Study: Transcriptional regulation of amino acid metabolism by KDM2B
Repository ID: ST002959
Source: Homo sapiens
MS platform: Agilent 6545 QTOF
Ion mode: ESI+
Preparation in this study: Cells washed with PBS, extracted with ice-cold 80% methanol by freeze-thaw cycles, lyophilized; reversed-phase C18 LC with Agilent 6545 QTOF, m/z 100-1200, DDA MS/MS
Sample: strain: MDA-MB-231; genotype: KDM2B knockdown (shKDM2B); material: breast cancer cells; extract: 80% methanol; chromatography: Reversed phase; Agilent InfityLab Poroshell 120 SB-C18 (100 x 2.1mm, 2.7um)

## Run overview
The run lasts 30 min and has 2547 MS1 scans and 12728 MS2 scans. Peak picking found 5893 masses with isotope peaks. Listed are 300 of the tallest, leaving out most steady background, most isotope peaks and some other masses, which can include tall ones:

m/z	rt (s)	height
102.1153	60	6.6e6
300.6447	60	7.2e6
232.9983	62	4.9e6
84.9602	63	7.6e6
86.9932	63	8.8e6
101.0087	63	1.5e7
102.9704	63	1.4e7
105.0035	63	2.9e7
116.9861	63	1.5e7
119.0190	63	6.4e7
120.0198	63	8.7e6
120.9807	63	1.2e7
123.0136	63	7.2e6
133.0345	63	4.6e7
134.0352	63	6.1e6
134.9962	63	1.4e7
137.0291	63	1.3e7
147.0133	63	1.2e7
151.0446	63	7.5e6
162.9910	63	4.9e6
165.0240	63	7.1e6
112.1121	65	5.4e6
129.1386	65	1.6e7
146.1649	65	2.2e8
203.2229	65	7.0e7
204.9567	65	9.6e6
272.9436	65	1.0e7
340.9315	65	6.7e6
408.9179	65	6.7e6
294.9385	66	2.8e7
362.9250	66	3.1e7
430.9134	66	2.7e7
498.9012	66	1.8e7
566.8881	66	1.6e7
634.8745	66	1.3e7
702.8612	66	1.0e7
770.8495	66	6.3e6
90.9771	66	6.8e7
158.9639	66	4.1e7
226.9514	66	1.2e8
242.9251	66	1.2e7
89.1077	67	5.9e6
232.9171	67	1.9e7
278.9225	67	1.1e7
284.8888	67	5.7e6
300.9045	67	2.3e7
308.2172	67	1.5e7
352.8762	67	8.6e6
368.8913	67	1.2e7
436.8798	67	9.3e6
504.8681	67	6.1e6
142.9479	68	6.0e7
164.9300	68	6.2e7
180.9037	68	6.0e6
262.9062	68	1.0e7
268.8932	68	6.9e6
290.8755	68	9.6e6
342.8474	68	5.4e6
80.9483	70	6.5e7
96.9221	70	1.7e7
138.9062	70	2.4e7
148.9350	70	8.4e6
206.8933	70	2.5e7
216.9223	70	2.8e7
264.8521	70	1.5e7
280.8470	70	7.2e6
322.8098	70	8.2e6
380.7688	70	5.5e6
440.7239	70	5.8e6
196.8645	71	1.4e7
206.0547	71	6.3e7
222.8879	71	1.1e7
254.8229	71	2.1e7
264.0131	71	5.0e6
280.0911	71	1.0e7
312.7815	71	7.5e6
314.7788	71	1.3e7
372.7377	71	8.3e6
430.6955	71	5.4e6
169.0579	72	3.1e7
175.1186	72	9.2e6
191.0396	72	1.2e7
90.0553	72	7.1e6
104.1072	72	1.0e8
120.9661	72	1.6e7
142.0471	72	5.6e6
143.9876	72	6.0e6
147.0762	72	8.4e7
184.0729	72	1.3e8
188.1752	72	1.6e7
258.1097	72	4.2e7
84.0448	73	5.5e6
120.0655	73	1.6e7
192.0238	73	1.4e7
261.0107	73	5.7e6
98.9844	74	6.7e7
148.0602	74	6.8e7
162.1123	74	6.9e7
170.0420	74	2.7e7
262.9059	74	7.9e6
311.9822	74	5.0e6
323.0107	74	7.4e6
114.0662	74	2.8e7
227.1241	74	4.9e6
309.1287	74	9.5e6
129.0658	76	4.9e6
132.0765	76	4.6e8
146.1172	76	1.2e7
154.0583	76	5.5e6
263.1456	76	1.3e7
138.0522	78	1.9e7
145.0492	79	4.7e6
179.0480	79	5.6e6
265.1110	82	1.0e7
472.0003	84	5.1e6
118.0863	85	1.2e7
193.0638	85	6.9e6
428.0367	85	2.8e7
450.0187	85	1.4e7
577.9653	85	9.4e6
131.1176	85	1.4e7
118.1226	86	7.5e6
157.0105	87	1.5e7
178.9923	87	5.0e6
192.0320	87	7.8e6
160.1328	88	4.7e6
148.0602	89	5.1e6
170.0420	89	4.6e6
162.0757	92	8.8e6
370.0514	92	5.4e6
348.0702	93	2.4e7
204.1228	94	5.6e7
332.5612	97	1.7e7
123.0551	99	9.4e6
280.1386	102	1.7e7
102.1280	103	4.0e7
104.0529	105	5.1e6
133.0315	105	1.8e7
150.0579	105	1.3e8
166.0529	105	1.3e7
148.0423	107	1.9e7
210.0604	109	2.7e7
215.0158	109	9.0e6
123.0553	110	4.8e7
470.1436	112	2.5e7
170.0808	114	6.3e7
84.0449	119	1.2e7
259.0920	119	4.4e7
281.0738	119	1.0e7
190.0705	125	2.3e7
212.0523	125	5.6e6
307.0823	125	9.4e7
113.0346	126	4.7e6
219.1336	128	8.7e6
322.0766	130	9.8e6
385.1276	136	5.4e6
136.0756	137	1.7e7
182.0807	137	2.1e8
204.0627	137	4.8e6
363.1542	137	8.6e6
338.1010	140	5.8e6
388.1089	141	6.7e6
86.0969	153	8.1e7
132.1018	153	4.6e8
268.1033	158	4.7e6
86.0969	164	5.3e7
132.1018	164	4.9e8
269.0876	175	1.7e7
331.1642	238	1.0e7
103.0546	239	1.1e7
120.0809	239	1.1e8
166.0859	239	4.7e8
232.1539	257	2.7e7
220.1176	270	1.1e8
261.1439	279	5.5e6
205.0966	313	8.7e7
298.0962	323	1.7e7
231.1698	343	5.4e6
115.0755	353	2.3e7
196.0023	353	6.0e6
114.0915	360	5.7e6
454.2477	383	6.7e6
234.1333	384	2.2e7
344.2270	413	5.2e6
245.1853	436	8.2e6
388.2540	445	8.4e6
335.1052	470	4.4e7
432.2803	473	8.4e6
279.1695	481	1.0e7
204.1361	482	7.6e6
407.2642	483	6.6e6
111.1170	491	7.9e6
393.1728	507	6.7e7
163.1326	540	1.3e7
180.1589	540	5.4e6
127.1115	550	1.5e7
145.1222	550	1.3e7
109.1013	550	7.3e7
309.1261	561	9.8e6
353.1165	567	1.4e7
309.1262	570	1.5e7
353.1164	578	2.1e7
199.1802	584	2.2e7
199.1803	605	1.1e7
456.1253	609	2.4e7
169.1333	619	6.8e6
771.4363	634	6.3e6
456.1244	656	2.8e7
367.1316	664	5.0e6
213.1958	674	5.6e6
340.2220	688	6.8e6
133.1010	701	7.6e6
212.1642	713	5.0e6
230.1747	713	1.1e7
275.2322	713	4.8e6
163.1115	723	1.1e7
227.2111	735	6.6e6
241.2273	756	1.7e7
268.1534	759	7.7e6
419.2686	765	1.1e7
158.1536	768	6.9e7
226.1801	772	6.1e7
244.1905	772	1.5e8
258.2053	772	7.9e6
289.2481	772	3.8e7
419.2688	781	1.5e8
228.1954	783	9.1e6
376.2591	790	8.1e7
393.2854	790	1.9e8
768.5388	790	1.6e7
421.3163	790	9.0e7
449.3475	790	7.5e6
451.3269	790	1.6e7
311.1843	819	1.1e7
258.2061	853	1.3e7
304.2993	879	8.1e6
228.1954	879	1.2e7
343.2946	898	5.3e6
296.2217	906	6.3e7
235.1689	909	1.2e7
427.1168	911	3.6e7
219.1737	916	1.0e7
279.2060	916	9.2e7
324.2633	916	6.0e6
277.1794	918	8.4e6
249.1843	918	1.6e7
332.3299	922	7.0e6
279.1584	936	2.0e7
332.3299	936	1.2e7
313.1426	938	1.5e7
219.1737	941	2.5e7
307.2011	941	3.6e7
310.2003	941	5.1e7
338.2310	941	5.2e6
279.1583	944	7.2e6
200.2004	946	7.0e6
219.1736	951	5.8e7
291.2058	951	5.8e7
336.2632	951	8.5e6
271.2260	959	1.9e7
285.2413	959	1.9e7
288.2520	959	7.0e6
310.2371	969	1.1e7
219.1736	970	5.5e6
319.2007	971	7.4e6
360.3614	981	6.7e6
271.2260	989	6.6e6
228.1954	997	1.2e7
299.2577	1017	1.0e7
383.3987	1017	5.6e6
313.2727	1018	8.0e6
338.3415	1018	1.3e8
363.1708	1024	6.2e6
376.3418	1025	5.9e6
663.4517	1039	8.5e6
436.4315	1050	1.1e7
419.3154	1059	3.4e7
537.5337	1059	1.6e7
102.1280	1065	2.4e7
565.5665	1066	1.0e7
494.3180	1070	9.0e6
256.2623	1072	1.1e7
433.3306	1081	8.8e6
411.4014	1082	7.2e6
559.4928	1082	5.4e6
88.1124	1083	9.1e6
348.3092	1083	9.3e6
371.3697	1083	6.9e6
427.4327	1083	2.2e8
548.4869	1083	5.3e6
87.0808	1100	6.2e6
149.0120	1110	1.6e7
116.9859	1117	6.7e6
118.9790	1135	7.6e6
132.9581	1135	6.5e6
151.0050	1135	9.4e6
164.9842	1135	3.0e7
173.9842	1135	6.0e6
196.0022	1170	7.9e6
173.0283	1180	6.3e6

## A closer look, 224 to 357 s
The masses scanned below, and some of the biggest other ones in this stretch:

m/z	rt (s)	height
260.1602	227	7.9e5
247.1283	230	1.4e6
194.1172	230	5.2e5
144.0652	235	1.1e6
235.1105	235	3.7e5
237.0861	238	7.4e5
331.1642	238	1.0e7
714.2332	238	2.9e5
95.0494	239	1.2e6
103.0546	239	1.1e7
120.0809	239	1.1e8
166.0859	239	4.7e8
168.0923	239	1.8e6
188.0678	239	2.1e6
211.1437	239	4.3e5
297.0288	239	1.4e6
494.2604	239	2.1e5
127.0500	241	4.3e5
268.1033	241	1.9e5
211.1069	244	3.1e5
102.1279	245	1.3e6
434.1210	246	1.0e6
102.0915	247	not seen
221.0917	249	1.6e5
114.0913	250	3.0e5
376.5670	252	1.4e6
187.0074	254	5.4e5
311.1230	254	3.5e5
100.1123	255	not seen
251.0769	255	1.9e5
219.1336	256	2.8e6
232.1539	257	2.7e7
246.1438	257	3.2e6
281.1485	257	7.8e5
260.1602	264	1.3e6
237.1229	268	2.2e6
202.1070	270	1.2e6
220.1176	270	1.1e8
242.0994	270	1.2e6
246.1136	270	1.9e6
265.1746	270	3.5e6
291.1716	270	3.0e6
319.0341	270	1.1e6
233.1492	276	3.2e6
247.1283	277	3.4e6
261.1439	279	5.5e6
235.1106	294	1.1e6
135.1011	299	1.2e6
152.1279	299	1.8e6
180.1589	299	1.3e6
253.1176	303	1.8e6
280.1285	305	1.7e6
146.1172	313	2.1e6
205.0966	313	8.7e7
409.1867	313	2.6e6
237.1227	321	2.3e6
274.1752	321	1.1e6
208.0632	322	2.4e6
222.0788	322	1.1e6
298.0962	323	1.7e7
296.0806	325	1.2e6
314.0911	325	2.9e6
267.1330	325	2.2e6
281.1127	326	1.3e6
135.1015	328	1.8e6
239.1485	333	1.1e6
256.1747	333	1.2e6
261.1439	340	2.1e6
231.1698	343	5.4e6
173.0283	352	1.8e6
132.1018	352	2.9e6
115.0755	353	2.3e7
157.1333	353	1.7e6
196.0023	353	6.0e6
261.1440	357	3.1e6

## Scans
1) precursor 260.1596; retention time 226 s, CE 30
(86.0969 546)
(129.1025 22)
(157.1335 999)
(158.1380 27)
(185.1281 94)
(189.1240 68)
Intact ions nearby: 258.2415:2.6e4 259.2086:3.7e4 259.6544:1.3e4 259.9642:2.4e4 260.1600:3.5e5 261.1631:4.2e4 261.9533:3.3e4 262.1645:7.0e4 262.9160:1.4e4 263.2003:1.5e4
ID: C11H22N3O4+; most likely C11H21N3O4 as [M+H]+. No structure assigned. Estimated probability 1.00.
Possible structures for C11H21N3O4 [M+H]+ (probability): 0.34 Ala-Leu-Gly, CC(C)CC(NC(=O)C(C)N)C(=O)NCC(=O)O | 0.07 Ala-Ile-Gly, CCC(C)C(NC(=O)C(C)N)C(=O)NCC(=O)O | 0.59 not listed
Peaks: 189.1240 = C8H17N2O3+ (C3H5NO lost) | 157.1335 = C8H17N2O+ | 86.0969 = C5H12N+

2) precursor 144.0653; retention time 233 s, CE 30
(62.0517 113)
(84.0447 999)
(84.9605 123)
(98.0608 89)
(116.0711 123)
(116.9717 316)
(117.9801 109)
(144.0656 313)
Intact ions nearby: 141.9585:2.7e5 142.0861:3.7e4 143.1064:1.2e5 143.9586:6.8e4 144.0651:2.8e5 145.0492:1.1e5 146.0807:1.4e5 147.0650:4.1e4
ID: The ion is C6H10NO3+. Estimated probability 1.00. Class: Carboxylic acids and derivatives.
Possible structures (probability): 0.36 Methyl L-pyroglutamate, COC(=O)C1CCC(O)=N1 as [M+H]+ | 0.05 Glutamic acid gamma methyl ester, COC(=O)CCC(N)C(=O)O as [M+H-H2O]+ | 0.04 methyl glutamate, COC(=O)C(N)CCC(=O)O as [M+H-H2O]+ | 0.55 not listed
Peaks: 144.0656 = C6H10NO3+ precursor | 116.0711 = C5H10NO2+ (CO lost) | 98.0608 = C5H8NO+ (CH2O2 lost) | 84.0447 = C4H6NO+ (C2H4O2 lost)

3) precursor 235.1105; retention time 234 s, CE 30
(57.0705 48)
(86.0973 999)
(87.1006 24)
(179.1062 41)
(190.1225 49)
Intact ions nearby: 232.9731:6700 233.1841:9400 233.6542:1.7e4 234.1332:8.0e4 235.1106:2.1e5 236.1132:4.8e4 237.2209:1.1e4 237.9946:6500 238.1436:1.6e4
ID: C9H19N2O3S+; most likely C9H18N2O3S as [M+H]+. No structure assigned. Estimated probability 0.93. Class: Carboxylic acids and derivatives.
Possible structures for C9H18N2O3S [M+H]+ (probability): 0.19 leucylcysteine, CC(C)CC(N)C(=O)NC(CS)C(=O)O | 0.81 not listed
Peaks: 86.0973 = C5H12N+ | 57.0705 = C4H9+

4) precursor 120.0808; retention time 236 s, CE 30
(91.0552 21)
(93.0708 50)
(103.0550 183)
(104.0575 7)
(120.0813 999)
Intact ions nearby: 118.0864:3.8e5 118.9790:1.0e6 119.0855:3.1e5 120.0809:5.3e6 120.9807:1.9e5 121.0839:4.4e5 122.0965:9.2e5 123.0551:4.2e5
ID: The ion is C8H10N+. May be an in-source fragment. Estimated probability 1.00.
Peaks: 120.0813 = C8H10N+ precursor | 103.0550 = C8H7+ (NH3 lost) | 93.0708 = C7H9+ (HCN lost) | 91.0552 = C7H7+ (CH3N lost)

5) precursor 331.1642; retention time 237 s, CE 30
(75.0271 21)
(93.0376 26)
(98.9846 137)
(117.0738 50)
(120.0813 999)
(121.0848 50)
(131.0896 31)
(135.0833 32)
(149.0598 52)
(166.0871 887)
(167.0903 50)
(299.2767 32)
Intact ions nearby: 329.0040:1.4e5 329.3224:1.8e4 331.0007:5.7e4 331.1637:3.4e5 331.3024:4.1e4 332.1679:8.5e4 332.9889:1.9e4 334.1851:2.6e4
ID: [2M+H]+ of Phenylalanine (C9H11NO2); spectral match. NC(Cc1ccccc1)C(=O)O. Class: Organic acids and derivatives > Carboxylic acids and derivatives.
Peaks: 166.0871 = C9H12NO2+ | 149.0598 = C9H9O2+ | 120.0813 = C8H10N+ phenylalanine immonium

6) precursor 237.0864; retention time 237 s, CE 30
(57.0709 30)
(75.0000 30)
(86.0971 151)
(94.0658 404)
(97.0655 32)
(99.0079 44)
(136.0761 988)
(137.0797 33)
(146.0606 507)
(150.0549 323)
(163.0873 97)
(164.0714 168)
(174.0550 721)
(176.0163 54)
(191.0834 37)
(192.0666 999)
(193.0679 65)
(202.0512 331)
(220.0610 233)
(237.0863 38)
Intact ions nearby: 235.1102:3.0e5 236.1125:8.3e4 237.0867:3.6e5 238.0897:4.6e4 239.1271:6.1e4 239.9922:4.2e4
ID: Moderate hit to Formylkynurenine, NC(CC(=O)c1ccccc1NC=O)C(=O)O; C11H12N2O4 as [M+H]+. The formula is firmer than the structure. Class: Organic oxygen compounds > Organooxygen compounds.
Peaks: 237.0863 = C11H13N2O4+ precursor | 220.0610 = C11H10NO4+ (NH3 lost) | 202.0512 = C11H8NO3+ (H2O + NH3 lost) | 192.0666 = C10H10NO3+ (CH3NO lost) | 174.0550 = C10H8NO2+ (CH5NO2 lost) | 164.0714 = C9H10NO2+ (C2H3NO2 lost) | 163.0873 = C9H11N2O+ (C2H2O3 lost) | 150.0549 = C8H8NO2+ (C3H5NO2 lost) | 146.0606 = C9H8NO+ (C2H5NO3 lost) | 136.0761 = C8H10NO+ | 99.0079 = C4H3O3+ | 94.0658 = C6H8N+

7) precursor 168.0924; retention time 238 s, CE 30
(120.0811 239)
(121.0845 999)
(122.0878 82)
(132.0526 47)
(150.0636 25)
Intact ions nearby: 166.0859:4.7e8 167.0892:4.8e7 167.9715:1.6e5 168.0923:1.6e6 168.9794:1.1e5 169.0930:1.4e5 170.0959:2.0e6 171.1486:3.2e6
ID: Tentative composition C9H12NO2+. The selected precursor is its M+2 isotope peak.

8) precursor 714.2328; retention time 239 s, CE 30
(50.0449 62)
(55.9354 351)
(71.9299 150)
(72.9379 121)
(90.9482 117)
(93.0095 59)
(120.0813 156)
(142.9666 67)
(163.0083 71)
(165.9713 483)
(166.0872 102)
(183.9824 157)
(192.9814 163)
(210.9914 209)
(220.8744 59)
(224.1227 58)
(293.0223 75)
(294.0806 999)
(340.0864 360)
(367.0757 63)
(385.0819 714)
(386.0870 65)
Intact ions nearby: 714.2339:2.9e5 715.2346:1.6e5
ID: Low-mass fragments fit 166.0872 C9H12NO2+, 120.0813 C8H10N+. Commonly read as 120.0813 (phenylalanine immonium), though other structures fit.

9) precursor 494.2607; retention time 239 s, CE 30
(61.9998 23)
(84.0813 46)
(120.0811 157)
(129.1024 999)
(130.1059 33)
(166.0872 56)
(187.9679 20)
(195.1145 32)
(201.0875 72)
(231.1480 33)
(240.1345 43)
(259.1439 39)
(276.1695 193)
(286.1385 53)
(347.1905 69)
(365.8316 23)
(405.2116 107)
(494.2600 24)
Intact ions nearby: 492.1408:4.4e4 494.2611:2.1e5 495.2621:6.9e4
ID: Low-mass fragments fit 166.0872 C9H12NO2+, 129.1024 C6H13N2O+, 120.0811 C8H10N+. Commonly read as 120.0811 (phenylalanine immonium), though other structures fit.

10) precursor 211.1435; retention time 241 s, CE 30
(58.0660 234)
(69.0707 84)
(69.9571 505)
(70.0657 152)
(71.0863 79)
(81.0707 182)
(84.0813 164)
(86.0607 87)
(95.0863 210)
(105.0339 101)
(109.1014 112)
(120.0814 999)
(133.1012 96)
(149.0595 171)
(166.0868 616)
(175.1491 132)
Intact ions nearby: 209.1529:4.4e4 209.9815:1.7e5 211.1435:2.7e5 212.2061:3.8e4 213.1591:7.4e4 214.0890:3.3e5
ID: The ion is C11H19N2O2+. Estimated probability 1.00.
Peaks: 166.0868 = C9H12NO2+ (C2H7N lost) | 133.1012 = C10H13+ (CH6N2O2 lost) | 120.0814 = C8H10N+ (C3H9NO2 lost) | 109.1014 = C8H13+ | 105.0339 = C7H5O+ | 95.0863 = C7H11+ | 86.0607 = C4H8NO+ | 84.0813 = C5H10N+ | 81.0707 = C6H9+ | 71.0863 = C5H11+ | 70.0657 = C4H8N+ | 69.0707 = C5H9+ | 58.0660 = C3H8N+

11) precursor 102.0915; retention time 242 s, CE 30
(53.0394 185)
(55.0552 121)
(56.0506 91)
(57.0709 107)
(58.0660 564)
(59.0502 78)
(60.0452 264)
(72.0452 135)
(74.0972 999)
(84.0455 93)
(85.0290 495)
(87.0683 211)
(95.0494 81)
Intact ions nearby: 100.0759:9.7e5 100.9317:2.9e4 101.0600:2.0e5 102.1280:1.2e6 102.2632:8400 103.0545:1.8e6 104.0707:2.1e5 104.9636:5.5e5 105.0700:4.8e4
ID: The ion is C5H12NO+. Estimated probability 0.93.
Peaks: 74.0972 = C4H12N+ (CO lost) | 72.0452 = C3H6NO+ (C2H6 lost) | 60.0452 = C2H6NO+ (C3H6 lost) | 59.0502 = C3H7O+ (C2H5N lost) | 58.0660 = C3H8N+ (C2H4O lost) | 57.0709 = C4H9+ (CH3NO lost) | 56.0506 = C3H6N+ (C2H6O lost) | 55.0552 = C4H7+ (CH5NO lost) | 53.0394 = C4H5+

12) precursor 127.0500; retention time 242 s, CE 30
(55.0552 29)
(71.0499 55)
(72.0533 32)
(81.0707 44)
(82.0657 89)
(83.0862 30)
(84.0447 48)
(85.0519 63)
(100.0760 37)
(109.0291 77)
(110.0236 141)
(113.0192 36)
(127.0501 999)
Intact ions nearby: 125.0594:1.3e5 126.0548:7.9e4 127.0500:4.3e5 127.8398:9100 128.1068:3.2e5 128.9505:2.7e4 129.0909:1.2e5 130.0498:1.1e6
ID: C5H7N2O2+; most likely C5H6N2O2 as [M+H]+. No structure assigned.

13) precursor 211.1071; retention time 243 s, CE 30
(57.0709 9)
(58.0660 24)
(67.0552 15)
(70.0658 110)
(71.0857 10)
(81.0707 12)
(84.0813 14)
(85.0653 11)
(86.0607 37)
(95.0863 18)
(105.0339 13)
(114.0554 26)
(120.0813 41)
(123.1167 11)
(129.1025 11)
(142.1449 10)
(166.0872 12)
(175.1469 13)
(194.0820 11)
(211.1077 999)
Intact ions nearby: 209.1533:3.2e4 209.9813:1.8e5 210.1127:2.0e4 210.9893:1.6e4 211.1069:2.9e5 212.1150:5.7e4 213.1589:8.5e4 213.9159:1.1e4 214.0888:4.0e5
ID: C10H15N2O3+; most likely C10H14N2O3 as [M+H]+. No structure assigned. Estimated probability 0.83. Class: Carboxylic acids and derivatives.
Possible structures for C10H14N2O3 [M+H]+ (probability): 0.41 Cyclic-Pro-hyp, O=C1C2CC(O)CN2C(=O)C2CCCN12 | 0.59 not listed
Peaks: 211.1077 = C10H15N2O3+ precursor | 194.0820 = C10H12NO3+ (NH3 lost) | 166.0872 = C9H12NO2+ (CH3NO lost) | 129.1025 = C6H13N2O+ (C4H2O2 lost) | 123.1167 = C9H15+ (CN2O3 lost) | 120.0813 = C8H10N+ (C2H5NO3 lost) | 114.0554 = C5H8NO2+ (C5H7NO lost) | 105.0339 = C7H5O+ | 95.0863 = C7H11+ | 86.0607 = C4H8NO+ | 85.0653 = C5H9O+ | 84.0813 = C5H10N+ | 81.0707 = C6H9+ | 71.0857 = C5H11+ | 70.0658 = C4H8N+ | 67.0552 = C5H7+ | 58.0660 = C3H8N+ | 57.0709 = C4H9+

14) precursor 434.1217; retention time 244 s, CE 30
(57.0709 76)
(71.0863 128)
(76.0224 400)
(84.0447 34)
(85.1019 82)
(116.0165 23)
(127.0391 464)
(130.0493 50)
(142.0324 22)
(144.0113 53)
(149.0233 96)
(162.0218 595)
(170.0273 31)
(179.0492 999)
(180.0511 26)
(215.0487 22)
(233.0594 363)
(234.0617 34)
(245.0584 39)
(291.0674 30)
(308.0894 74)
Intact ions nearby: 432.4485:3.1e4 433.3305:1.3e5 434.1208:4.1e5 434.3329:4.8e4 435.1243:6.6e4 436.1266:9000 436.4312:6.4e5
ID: C16H24N3O9S+; most likely C16H23N3O9S as [M+H]+. No structure assigned. Estimated probability 0.97. Class: Carboxylic acids and derivatives.
Peaks: 308.0894 = C13H14N3O6+ | 233.0594 = C8H13N2O4S+ | 149.0233 = C8H5O3+ | 144.0113 = C5H6NO2S+ | 130.0493 = C5H8NO3+ | 127.0391 = C6H7O3+ | 85.1019 = C6H13+ | 76.0224 = C2H6NS+ | 71.0863 = C5H11+ | 57.0709 = C4H9+

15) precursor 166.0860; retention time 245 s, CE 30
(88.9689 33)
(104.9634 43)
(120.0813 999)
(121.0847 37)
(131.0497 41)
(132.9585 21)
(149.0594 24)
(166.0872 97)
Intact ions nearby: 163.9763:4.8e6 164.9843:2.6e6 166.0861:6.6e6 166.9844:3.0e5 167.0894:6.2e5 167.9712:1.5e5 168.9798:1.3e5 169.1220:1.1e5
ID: Appears at about the same time as scan 5, and together they fit one molecule, C9H11NO2, as [2M+H]+ there and [M+H]+ here. Likely Phenylalanine, NC(Cc1ccccc1)C(=O)O (C9H11NO2, [M+H]+). Estimated probability 0.82. Class: Carboxylic acids and derivatives. This scan alone may not settle the call.
Possible structures for C9H11NO2 [M+H]+ (probability): 0.82 Phenylalanine, NC(Cc1ccccc1)C(=O)O | 0.18 not listed
Peaks: 166.0872 = C9H12NO2+ precursor | 131.0497 = C9H7O+ (H2O + NH3 lost) | 120.0813 = C8H10N+ phenylalanine immonium

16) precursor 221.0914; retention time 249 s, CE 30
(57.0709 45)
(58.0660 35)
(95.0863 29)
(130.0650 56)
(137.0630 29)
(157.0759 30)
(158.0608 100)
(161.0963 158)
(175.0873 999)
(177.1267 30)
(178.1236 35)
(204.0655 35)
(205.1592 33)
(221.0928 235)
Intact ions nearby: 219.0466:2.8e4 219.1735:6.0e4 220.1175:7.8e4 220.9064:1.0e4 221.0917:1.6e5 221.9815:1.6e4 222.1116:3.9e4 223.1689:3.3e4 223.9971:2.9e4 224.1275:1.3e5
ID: C11H13N2O3+; most likely C11H12N2O3 as [M+H]+. No structure assigned. Estimated probability 0.92.
Possible structures for C11H12N2O3 [M+H]+ (probability): 0.36 Oxindolylalanine, NC(CC1C(=O)Nc2ccccc21)C(=O)O | 0.04 O=C(O)C1CC2c3ccccc3NOC2N1 | 0.04 2-(3-amino-2-oxo-3,4-dihydro-1H-quinolin-4-yl)acetic acid, NC1C(=O)Nc2ccccc2C1CC(=O)O | 0.03 O=C(O)C1CC2(O)c3ccccc3NC2N1 | 0.53 not listed
Peaks: 221.0928 = C11H13N2O3+ precursor | 175.0873 = C10H11N2O+ (CH2O2 lost) | 158.0608 = C10H8NO+ (CH5NO2 lost) | 130.0650 = C9H8N+ (C2H5NO3 lost) | 57.0709 = C4H9+

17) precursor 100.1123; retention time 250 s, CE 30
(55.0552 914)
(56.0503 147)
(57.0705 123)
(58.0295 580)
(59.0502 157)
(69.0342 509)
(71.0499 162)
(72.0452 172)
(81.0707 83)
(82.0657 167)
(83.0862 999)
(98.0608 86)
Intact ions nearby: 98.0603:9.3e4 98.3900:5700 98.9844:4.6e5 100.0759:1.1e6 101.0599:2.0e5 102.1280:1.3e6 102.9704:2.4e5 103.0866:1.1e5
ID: C6H14N+; most likely C6H13N as [M+H]+. No structure assigned. Estimated probability 0.94.
Possible structures for C6H13N [M+H]+ (probability): 0.27 Cyclohexylamine, NC1CCCCC1 | 0.73 not listed
Peaks: 83.0862 = C6H11+ (NH3 lost) | 57.0705 = C4H9+ (C2H5N lost) | 56.0503 = C3H6N+ (C3H8 lost) | 55.0552 = C4H7+ (C2H7N lost)

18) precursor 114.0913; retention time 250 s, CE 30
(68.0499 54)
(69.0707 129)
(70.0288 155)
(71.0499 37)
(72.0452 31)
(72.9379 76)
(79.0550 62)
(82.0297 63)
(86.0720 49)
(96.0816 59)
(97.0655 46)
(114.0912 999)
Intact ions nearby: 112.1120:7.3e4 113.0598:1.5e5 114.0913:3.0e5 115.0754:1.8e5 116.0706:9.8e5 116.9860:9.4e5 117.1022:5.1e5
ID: Likely Caprolactam, OC1=NCCCCC1 (C6H11NO, [M+H]+). Estimated probability 0.74.
Possible structures for C6H11NO [M+H]+ (probability): 0.74 Caprolactam, OC1=NCCCCC1 | 0.26 not listed
Peaks: 114.0912 = C6H12NO+ precursor | 97.0655 = C6H9O+ (NH3 lost) | 96.0816 = C6H10N+ (H2O lost) | 79.0550 = C6H7+ (H2O + NH3 lost) | 72.0452 = C3H6NO+ (C3H6 lost) | 71.0499 = C4H7O+ (C2H5N lost) | 70.0288 = C3H4NO+ (C3H8 lost) | 69.0707 = C5H9+ (CH3NO lost) | 68.0499 = C4H6N+ (C2H6O lost)

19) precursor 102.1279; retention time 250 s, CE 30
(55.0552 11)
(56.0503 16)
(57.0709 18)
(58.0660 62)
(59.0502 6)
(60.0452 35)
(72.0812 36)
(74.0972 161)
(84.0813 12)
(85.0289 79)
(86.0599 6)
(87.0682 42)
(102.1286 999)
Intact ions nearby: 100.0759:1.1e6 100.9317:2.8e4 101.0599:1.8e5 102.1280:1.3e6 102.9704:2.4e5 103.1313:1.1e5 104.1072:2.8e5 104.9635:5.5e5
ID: C6H16N+; most likely C6H15N as [M+H]+. No structure assigned. Estimated probability 0.97. Class: Organonitrogen compounds.
Possible structures for C6H15N [M+H]+ (probability): 0.51 Triethylamine, CCN(CC)CC | 0.05 hexylamine, CCCCCCN | 0.44 not listed
Peaks: 102.1286 = C6H16N+ precursor | 74.0972 = C4H12N+ (C2H4 lost) | 72.0812 = C4H10N+ (C2H6 lost) | 58.0660 = C3H8N+ (C3H8 lost) | 57.0709 = C4H9+ (C2H7N lost) | 55.0552 = C4H7+

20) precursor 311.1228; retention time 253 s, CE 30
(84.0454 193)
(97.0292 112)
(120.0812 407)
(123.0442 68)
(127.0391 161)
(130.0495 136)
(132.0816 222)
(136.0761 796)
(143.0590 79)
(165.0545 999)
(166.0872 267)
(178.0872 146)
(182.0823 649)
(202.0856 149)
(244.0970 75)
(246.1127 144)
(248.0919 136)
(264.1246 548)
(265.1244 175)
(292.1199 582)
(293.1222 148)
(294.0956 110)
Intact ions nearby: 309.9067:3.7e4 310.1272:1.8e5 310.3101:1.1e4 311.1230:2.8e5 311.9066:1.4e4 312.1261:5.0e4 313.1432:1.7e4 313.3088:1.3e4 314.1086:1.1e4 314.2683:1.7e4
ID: Glutamyltyrosine, NC(CCC(=O)NC(Cc1ccc(O)cc1)C(=O)O)C(=O)O or a close isomer (C14H18N2O6, [M+H]+). Estimated probability 0.91. Class: Carboxylic acids and derivatives.
Possible structures for C14H18N2O6 [M+H]+ (probability): 0.30 Glutamyltyrosine, NC(CCC(=O)NC(Cc1ccc(O)cc1)C(=O)O)C(=O)O | 0.12 NC(=O)CCC(NC(Cc1ccc(O)cc1)C(=O)O)C(=O)O | 0.58 not listed
Peaks: 248.0919 = C13H14NO4+ (CH5NO2 lost) | 182.0823 = C9H12NO3+ | 178.0872 = C10H12NO2+ | 166.0872 = C9H12NO2+ | 165.0545 = C9H9O3+ | 136.0761 = C8H10NO+ | 132.0816 = C9H10N+ | 130.0495 = C5H8NO3+ | 127.0391 = C6H7O3+ | 123.0442 = C7H7O2+ | 120.0812 = C8H10N+ | 97.0292 = C5H5O2+ | 84.0454 = C4H6NO+

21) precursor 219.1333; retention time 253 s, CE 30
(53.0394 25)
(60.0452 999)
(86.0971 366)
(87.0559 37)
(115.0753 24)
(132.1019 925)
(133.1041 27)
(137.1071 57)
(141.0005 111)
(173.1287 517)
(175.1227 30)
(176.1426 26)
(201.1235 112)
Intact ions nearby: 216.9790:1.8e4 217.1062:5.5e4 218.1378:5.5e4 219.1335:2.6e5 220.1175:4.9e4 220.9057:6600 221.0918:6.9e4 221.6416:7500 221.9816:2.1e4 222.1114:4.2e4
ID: Putatively Serylleucine (C9H18N2O4, [M+H]+): CC(C)CC(NC(=O)C(N)CO)C(=O)O No standard was run, so an isomer is possible.
Peaks: 201.1235 = C9H17N2O3+ (H2O lost) | 173.1287 = C8H17N2O2+ (CH2O2 lost) | 132.1019 = C6H14NO2+ (C3H5NO2 lost) | 87.0559 = C3H7N2O+ | 86.0971 = C5H12N+ | 60.0452 = C2H6NO+

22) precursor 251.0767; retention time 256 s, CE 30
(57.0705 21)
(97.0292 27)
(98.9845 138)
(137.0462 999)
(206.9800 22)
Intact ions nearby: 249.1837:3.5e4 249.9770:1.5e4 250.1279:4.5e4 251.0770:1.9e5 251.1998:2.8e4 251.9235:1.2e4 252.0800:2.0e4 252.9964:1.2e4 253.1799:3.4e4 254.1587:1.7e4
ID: The ion is C10H11N4O4+. Estimated probability 0.98.
Peaks: 137.0462 = C5H5N4O+

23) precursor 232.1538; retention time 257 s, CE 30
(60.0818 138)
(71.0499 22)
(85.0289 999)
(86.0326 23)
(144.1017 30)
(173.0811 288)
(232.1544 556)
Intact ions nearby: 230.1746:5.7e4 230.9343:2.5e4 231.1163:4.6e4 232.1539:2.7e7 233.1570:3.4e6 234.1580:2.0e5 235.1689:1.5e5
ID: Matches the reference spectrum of CAR 4:0: C11H21NO4, ion [M+H]+.
Peaks: 232.1544 = C11H22NO4+ precursor | 173.0811 = C8H13O4+ (C3H9N lost) | 144.1017 = C7H14NO2+ (C4H8O2 lost) | 85.0289 = C4H5O2+ | 71.0499 = C4H7O+ | 60.0818 = C3H10N+

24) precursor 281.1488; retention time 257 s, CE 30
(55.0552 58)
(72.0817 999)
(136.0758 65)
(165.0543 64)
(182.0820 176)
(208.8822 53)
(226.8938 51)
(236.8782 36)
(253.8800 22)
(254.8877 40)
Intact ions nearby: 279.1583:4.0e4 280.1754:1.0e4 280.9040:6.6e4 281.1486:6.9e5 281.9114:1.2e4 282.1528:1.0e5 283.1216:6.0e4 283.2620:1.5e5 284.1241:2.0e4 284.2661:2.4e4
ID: Neutral formula C14H20N2O4 ([M+H]+); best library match Val-Tyr, SMILES CC(C)C(N)C(=O)NC(Cc1ccc(O)cc1)C(=O)O.
Peaks: 182.0820 = C9H12NO3+ (C5H9NO lost) | 165.0543 = C9H9O3+ | 136.0758 = C8H10NO+ tyrosine immonium | 72.0817 = C4H10N+ valine immonium | 55.0552 = C4H7+

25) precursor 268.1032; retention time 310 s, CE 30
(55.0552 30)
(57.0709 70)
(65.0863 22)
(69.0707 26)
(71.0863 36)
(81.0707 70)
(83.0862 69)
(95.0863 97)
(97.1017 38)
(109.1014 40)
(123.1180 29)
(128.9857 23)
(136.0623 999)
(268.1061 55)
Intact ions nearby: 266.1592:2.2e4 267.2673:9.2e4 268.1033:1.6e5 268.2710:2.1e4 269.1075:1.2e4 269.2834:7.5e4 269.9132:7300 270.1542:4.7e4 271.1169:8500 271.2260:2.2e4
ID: [M+H]+ of C10H13N5O4; probably Adenosine, Nc1ncnc2c1ncn2C1OC(CO)C(O)C1O or a near isomer. Estimated probability 0.80.
Possible structures for C10H13N5O4 [M+H]+ (probability): 0.40 Adenosine, Nc1ncnc2c1ncn2C1OC(CO)C(O)C1O | 0.60 not listed
Peaks: 268.1061 = C10H14N5O4+ precursor | 136.0623 = C5H6N5+ | 95.0863 = C7H11+ | 83.0862 = C6H11+ | 81.0707 = C6H9+ | 57.0709 = C4H9+

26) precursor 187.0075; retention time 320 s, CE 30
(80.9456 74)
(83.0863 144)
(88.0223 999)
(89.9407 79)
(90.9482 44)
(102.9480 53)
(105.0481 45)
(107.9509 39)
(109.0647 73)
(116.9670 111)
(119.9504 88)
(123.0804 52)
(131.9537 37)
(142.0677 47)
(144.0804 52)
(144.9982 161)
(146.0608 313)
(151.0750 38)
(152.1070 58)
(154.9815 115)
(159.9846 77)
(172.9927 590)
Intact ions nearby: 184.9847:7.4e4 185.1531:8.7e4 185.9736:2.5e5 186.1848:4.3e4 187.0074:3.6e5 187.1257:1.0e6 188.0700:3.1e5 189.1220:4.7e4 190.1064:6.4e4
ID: Unknown. The spectrum may be mixed.

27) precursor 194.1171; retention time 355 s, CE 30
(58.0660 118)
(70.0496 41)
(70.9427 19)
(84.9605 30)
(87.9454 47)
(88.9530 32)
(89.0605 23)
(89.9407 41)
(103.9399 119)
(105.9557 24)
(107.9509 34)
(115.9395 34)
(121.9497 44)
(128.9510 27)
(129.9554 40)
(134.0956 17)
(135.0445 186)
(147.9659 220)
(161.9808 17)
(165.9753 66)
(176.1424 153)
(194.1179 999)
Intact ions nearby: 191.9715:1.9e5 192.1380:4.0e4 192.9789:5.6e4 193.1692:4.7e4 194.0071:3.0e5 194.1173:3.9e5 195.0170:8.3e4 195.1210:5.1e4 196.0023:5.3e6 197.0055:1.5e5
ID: Tentative composition C11H16NO2+. This scan alone may not settle the call.

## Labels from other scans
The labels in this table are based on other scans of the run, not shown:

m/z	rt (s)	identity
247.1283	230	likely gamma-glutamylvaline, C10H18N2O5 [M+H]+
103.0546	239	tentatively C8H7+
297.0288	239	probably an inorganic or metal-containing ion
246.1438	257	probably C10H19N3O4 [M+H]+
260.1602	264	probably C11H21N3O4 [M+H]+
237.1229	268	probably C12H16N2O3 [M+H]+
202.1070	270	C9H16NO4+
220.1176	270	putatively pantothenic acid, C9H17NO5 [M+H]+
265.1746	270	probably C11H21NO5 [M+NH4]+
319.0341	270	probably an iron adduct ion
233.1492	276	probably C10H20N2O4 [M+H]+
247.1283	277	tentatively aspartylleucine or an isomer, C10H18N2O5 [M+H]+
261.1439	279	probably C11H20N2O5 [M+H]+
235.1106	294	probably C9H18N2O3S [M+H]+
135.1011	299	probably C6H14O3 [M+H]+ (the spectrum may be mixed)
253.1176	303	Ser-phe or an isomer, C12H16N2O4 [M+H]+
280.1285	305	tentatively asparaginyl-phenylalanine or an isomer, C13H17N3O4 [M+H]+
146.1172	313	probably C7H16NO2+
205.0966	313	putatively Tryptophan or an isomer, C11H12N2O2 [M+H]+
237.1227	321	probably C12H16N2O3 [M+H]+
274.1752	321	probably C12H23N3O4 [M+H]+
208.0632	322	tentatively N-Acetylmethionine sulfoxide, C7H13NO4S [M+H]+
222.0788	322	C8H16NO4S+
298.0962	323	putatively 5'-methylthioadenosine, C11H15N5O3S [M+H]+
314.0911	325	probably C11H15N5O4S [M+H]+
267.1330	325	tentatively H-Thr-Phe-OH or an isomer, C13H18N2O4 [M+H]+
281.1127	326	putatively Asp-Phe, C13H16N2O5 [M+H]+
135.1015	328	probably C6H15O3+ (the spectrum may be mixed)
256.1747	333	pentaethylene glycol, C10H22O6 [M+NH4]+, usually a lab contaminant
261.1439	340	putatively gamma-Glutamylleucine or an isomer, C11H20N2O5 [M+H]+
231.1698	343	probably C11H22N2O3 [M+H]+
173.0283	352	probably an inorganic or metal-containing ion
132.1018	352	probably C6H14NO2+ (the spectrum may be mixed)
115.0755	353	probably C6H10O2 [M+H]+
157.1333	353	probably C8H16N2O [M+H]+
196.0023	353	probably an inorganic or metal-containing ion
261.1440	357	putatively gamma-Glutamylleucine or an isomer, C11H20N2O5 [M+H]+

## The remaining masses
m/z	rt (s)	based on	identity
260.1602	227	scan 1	probably C11H21N3O4 [M+H]+
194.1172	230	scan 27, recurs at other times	tentatively C11H16NO2+ (perhaps background, or a peak's tail)
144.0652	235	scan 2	C6H10NO3+
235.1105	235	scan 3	probably C9H18N2O3S [M+H]+
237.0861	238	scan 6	tentatively Formylkynurenine or an isomer, C11H12N2O4 [M+H]+
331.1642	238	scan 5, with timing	probably [2M+H]+ of the molecule that gives 166.0859 (likely Phenylalanine)
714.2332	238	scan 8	unknown
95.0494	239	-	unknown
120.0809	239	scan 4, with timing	C8H10N+, probably an in-source fragment of the molecule that gives 166.0859 (likely Phenylalanine)
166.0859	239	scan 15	likely Phenylalanine, C9H11NO2 [M+H]+
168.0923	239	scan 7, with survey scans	probably an isotope peak of 166.0859
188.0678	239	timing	probably [M+Na]+ of the molecule that gives 166.0859 (likely Phenylalanine)
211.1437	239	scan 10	C11H19N2O2+
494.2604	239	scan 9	unknown
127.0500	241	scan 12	probably C5H6N2O2 [M+H]+
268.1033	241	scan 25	likely Adenosine or an isomer, C10H13N5O4 [M+H]+
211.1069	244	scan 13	probably C10H14N2O3 [M+H]+
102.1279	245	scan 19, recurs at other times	probably C6H15N [M+H]+ (perhaps background, or a peak's tail)
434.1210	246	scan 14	probably C16H23N3O9S [M+H]+
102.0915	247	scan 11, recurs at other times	C5H12NO+ (not in the survey scan, so doubtful) (perhaps background, or a peak's tail)
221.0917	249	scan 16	probably C11H12N2O3 [M+H]+
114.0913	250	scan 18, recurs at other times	likely Caprolactam, C6H11NO [M+H]+, usually a lab contaminant (perhaps background, or a peak's tail)
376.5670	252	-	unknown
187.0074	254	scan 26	unknown
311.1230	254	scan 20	Glutamyltyrosine or an isomer, C14H18N2O6 [M+H]+
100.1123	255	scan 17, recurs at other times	probably C6H13N [M+H]+ (not in the survey scan, so doubtful) (perhaps background, or a peak's tail)
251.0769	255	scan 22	C10H11N4O4+
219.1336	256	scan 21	putatively Serylleucine or an isomer, C9H18N2O4 [M+H]+
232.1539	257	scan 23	putatively CAR 4:0, C11H21NO4 [M+H]+
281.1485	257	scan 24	putatively Val-Tyr, C14H20N2O4 [M+H]+
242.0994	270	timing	probably [M+Na]+ of the molecule that gives 220.1176 (putatively pantothenic acid)
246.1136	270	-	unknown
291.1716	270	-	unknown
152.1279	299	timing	probably [M+NH4]+ of the molecule that gives 135.1011 (C6H14O3)
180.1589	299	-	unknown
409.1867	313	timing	probably [2M+H]+ of the molecule that gives 205.0966 (putatively Tryptophan or an isomer)
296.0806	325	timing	probably [M+H-H2O]+ of the molecule that gives 314.0911 (C11H15N5O4S)
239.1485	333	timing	probably [M+H]+ of the molecule that gives 256.1747 (pentaethylene glycol), usually a lab contaminant

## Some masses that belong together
- At 239 s, 4 masses probably come from one molecule, likely Phenylalanine (C9H11NO2): 166.0859 [M+H]+, 188.0678 [M+Na]+, 331.1642 [2M+H]+ and 120.0809 fragment.
- At 270 s, 2 masses probably come from one molecule, putatively pantothenic acid (C9H17NO5): 220.1176 [M+H]+ and 242.0994 [M+Na]+.
- At 299 s, 2 masses probably come from one molecule, C6H14O3: 135.1011 [M+H]+ and 152.1279 [M+NH4]+.
- At 313 s, 2 masses probably come from one molecule, putatively Tryptophan or an isomer (C11H12N2O2): 205.0966 [M+H]+ and 409.1867 [2M+H]+.
- At 325 s, 2 masses probably come from one molecule, C11H15N5O4S: 314.0911 [M+H]+ and 296.0806 [M+H-H2O]+.
- At 333 s, 2 masses probably come from one molecule, pentaethylene glycol (C10H22O6), usually a lab contaminant: 256.1747 [M+NH4]+ and 239.1485 [M+H]+.